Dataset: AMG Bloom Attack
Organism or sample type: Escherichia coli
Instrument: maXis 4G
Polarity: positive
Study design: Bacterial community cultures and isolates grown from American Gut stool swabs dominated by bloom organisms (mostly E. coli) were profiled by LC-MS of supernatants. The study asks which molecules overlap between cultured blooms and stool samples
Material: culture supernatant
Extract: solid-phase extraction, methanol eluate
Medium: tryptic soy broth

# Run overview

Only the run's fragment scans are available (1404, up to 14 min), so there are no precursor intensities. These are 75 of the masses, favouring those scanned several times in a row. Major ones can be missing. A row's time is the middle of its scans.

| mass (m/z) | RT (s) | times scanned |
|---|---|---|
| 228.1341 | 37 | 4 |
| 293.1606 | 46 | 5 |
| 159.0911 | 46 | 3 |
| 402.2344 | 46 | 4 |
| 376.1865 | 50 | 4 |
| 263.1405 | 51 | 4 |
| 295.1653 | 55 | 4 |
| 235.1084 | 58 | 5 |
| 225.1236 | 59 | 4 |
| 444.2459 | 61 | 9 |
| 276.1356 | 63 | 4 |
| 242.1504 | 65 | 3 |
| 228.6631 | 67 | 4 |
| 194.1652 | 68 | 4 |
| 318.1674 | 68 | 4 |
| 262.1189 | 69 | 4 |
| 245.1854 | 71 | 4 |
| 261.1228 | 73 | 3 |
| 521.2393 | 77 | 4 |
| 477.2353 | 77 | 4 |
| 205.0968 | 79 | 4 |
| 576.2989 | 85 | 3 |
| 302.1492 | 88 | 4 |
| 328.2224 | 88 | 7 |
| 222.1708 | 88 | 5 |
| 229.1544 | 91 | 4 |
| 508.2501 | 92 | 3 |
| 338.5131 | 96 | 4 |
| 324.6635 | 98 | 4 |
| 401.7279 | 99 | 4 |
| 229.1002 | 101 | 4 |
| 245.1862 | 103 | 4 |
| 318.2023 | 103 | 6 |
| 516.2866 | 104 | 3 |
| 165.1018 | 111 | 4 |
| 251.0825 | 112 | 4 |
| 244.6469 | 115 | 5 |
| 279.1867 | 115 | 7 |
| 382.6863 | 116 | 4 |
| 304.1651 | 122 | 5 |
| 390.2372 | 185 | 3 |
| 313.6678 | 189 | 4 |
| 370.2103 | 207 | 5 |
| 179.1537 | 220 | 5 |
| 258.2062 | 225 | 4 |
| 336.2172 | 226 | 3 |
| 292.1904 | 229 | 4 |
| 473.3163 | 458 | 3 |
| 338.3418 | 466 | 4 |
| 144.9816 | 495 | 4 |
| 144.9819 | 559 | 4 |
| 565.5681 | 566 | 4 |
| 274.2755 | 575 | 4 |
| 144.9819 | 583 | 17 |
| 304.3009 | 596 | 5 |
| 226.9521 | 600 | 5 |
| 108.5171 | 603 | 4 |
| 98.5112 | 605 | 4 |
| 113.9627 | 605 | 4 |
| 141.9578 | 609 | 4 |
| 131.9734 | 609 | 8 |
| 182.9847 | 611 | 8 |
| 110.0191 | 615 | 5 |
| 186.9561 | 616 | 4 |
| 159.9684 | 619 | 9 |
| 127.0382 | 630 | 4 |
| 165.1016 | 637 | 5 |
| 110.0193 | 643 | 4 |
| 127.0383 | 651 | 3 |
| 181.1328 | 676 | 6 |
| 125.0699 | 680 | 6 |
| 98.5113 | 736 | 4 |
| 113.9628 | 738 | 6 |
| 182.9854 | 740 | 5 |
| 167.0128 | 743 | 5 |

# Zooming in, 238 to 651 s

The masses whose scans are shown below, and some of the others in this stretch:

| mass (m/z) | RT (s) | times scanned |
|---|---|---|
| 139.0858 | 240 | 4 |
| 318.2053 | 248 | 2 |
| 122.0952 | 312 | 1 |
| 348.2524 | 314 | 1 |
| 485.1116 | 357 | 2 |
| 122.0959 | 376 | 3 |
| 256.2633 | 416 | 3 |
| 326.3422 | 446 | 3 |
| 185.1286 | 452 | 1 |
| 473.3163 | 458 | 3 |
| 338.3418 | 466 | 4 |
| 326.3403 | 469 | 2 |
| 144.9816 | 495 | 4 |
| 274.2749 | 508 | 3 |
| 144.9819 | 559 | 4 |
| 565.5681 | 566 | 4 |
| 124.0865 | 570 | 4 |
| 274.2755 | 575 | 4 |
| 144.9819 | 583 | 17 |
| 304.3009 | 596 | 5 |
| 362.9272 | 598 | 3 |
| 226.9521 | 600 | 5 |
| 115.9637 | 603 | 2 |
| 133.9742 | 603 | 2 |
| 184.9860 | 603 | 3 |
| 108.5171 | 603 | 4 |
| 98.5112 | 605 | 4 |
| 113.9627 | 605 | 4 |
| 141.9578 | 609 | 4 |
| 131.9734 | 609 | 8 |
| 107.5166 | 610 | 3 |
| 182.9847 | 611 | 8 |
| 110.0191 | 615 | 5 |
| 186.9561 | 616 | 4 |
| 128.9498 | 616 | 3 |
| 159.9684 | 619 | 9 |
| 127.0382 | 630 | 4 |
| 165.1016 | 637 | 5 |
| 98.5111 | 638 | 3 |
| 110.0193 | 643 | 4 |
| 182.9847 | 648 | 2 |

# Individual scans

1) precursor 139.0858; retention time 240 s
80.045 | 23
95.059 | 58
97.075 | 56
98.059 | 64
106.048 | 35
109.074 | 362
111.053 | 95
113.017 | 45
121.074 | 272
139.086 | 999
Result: Tentative composition C7H11N2O+. Confidence 0.85.
Peaks:
- m/z 95.059 C5H7N2+
- m/z 97.075 C5H9N2+
- m/z 98.059 C5H8NO+
- m/z 109.074 C6H9N2+
- m/z 111.053 C5H7N2O+
- m/z 121.074 C7H9N2+
- m/z 139.086 precursor

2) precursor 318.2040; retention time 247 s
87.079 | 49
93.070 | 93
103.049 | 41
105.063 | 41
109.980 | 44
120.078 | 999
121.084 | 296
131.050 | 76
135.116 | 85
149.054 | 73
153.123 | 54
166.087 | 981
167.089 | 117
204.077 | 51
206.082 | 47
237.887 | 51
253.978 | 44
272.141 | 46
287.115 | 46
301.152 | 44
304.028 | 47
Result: The ion is C19H28NO3+. Confidence 1.00.
Peaks:
- m/z 87.079 C5H11O+
- m/z 93.070 C7H9+
- m/z 131.050 C9H7O+
- m/z 135.116 C10H15+
- m/z 166.087 C9H12NO2+
- m/z 206.082 C11H12NO3+

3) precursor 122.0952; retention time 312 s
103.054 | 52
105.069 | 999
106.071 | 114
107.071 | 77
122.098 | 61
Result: The ion is C8H12N+. Confidence 1.00. Class: Benzene and substituted derivatives.
Peaks:
- m/z 105.069 C8H9+

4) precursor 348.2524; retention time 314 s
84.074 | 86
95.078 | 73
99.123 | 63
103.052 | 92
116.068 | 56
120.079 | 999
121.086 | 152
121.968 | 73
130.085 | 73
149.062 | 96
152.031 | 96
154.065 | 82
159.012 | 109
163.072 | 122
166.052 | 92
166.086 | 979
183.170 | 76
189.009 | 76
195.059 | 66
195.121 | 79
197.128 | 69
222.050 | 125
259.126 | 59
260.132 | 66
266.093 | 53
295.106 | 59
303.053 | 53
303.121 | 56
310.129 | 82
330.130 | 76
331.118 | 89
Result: The ion is C21H34NO3+. Confidence 0.99. Class: Carboxylic acids and derivatives.
Peaks:
- m/z 116.068 C5H10NO2+
- m/z 120.079 C8H10N+
- m/z 121.086 C5H13O3+
- m/z 130.085 C6H12NO2+
- m/z 154.065 C11H8N+
- m/z 166.086 C9H12NO2+

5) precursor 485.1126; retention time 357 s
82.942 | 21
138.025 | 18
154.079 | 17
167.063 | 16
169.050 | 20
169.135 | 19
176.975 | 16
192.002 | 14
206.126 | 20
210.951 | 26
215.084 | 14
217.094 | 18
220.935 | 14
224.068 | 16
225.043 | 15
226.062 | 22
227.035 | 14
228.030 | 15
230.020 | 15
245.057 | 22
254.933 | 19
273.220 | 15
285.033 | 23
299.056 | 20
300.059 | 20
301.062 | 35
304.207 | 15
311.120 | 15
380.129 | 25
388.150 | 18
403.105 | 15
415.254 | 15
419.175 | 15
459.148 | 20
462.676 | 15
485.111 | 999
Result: The ion is C23H21F3N2NaO3S+. Another ion of the same compound would help confirm this. Confidence 0.92.
Peaks:
- m/z 192.002 C8H2F3NNa+
- m/z 380.129 C20H21F3NOS+
- m/z 485.111 precursor

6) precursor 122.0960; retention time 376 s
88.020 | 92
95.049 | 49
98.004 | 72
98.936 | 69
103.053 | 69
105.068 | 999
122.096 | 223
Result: The ion is C8H12N+. Confidence 1.00.
Peaks:
- m/z 105.068 C8H9+
- m/z 122.096 precursor

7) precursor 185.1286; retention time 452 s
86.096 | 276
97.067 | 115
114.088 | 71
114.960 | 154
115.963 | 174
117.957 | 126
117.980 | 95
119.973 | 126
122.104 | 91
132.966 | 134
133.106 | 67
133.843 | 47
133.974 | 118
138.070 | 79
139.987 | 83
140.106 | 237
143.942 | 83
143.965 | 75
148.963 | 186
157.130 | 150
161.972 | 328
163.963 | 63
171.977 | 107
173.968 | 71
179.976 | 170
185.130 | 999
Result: Precursor loses CH3NO to 140.106. Fragments with one fitting formula: 86.096 C5H12N+.

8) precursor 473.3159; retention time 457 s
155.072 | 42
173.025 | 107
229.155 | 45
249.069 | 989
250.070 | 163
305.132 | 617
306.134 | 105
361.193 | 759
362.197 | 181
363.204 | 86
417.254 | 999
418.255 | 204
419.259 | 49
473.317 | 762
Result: C29H46O3P+; most likely C29H45O3P as [M+H]+. No structure assigned. Confidence 0.91.
Chance of each structure for C29H45O3P [M+H]+:
- 25% CC(C)(C)c1ccc(OP(C)(=O)Oc2ccc(C(C)(C)C)cc2C(C)(C)C)c(C(C)(C)C)c1
- 14% bis(2,4-ditert-butylphenyl) methyl phosphite, COP(Oc1ccc(C(C)(C)C)cc1C(C)(C)C)Oc1ccc(C(C)(C)C)cc1C(C)(C)C
- 11% Cc1cc(C(C)(C)C)c(OP(O)Oc2ccc(C(C)(C)C)cc2C(C)(C)C)c(C(C)(C)C)c1
- 50% none of these
Peaks:
- m/z 305.132 C17H22O3P+
- m/z 361.193 C21H30O3P+
- m/z 363.204 C21H32O3P+
- m/z 417.254 C25H38O3P+
- m/z 473.317 precursor

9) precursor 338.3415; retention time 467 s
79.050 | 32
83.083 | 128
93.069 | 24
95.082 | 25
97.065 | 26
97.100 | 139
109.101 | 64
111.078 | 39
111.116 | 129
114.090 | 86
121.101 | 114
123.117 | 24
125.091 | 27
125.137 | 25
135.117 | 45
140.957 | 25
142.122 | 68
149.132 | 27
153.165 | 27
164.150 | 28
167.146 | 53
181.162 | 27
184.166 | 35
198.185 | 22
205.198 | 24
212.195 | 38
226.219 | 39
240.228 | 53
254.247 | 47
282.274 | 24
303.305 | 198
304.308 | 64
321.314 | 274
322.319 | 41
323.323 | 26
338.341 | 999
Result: C22H44NO+; most likely C22H43NO as [M+H]+. No structure assigned. Confidence 0.94. Class: Fatty Acyls.
Peaks:
- m/z 93.069 C7H9+
- m/z 97.065 C6H9O+
- m/z 97.100 C7H13+
- m/z 109.101 C8H13+
- m/z 111.116 C8H15+
- m/z 114.090 C6H12NO+
- m/z 121.101 C9H13+
- m/z 123.117 C9H15+
- m/z 135.117 C10H15+
- m/z 142.122 C8H16NO+
- m/z 149.132 C11H17+
- m/z 198.185 C12H24NO+
- m/z 254.247 C16H32NO+
- m/z 303.305 C22H39+
- m/z 321.314 C22H41O+
- m/z 338.341 precursor

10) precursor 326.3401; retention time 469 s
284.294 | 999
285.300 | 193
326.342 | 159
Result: C21H44NO+; most likely C21H43NO as [M+H]+. No structure assigned. Confidence 0.97.
Chance of each structure for C21H43NO [M+H]+:
- 33% N-propan-2-yloctadecanamide, CCCCCCCCCCCCCCCCCC(=O)NC(C)C
- 3% 16-methyl-N-propan-2-ylheptadecanamide, CC(C)CCCCCCCCCCCCCCC(=O)NC(C)C
- 64% none of these
Peaks:
- m/z 284.294 C18H38NO+
- m/z 326.342 precursor

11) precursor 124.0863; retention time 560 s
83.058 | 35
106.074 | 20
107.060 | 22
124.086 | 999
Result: The ion is C6H10N3+. Confidence 1.00.
Peaks:
- m/z 83.058 C4H7N2+
- m/z 107.060 C6H7N2+
- m/z 124.086 precursor

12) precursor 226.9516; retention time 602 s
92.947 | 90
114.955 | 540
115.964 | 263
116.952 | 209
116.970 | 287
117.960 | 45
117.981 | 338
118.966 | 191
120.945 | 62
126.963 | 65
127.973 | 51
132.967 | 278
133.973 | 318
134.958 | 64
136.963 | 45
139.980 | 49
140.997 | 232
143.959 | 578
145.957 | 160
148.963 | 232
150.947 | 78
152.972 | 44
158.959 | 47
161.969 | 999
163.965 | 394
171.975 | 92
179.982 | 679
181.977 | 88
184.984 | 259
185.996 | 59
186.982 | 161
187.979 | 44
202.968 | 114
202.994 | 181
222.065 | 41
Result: Likely salt cluster ion. Confidence 0.80.

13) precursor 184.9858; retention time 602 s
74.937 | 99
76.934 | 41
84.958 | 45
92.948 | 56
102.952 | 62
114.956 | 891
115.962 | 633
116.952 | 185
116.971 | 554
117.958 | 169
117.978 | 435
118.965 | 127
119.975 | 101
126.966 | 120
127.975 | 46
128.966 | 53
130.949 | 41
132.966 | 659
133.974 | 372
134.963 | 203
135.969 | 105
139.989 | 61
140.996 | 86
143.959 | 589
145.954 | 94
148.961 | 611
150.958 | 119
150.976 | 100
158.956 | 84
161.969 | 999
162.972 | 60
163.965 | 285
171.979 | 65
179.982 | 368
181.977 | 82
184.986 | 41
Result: Likely inorganic or metal-containing ion. Confidence 0.80.

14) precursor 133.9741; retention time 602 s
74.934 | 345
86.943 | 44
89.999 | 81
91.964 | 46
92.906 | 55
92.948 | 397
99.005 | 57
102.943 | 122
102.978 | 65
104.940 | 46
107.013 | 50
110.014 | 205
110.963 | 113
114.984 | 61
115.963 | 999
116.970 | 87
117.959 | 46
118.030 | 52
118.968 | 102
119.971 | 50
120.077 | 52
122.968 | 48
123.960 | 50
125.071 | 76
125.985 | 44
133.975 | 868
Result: Likely inorganic or metal-containing ion. Confidence 0.80.

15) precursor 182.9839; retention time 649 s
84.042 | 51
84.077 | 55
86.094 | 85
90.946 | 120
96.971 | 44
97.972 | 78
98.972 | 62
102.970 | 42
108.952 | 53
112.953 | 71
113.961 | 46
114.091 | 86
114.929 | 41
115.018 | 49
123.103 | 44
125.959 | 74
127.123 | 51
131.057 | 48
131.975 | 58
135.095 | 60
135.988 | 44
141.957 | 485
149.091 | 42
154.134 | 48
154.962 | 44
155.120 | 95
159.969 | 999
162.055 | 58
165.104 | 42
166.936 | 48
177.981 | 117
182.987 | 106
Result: Likely inorganic or metal-containing ion. This scan alone may not settle the call. Confidence 0.78.

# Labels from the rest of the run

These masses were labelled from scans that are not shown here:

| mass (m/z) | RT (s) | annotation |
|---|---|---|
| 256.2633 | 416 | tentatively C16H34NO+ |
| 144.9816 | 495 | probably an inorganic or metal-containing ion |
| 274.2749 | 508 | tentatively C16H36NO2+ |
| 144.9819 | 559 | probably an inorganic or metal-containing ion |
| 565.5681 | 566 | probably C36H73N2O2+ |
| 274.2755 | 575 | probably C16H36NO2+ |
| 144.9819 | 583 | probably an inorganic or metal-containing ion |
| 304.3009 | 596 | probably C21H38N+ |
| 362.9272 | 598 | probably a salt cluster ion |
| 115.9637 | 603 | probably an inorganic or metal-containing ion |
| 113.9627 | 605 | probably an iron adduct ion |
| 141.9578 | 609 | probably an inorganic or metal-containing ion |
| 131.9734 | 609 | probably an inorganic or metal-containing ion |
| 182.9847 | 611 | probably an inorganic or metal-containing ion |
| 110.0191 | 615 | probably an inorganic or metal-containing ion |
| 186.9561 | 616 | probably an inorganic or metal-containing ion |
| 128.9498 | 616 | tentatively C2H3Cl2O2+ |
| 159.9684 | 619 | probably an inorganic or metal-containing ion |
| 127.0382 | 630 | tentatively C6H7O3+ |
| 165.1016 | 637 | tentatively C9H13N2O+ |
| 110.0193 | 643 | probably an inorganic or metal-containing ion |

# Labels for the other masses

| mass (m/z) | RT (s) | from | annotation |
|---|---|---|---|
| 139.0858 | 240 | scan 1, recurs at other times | tentatively C7H11N2O+ (perhaps background, or a peak's tail) |
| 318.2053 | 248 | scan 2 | C19H28NO3+ |
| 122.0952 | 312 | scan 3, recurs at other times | C8H12N+ (perhaps background, or a peak's tail) |
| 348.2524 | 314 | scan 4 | C21H34NO3+ |
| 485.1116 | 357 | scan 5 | probably C23H21F3N2NaO3S+ |
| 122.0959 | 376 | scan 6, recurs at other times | C8H12N+ (perhaps background, or a peak's tail) |
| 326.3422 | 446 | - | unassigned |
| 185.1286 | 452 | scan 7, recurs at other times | unassigned (perhaps background, or a peak's tail) |
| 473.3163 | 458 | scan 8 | probably C29H45O3P [M+H]+ |
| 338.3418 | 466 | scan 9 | probably C22H43NO [M+H]+ |
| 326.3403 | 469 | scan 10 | probably C21H43NO [M+H]+ |
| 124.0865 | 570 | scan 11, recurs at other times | C6H10N3+ (perhaps background, or a peak's tail) |
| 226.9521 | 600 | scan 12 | probably a salt cluster ion |
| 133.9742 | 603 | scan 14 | probably an inorganic or metal-containing ion |
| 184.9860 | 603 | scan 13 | probably an inorganic or metal-containing ion |
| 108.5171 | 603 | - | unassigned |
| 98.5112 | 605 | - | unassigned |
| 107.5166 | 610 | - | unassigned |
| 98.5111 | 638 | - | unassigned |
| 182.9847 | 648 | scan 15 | probably an inorganic or metal-containing ion |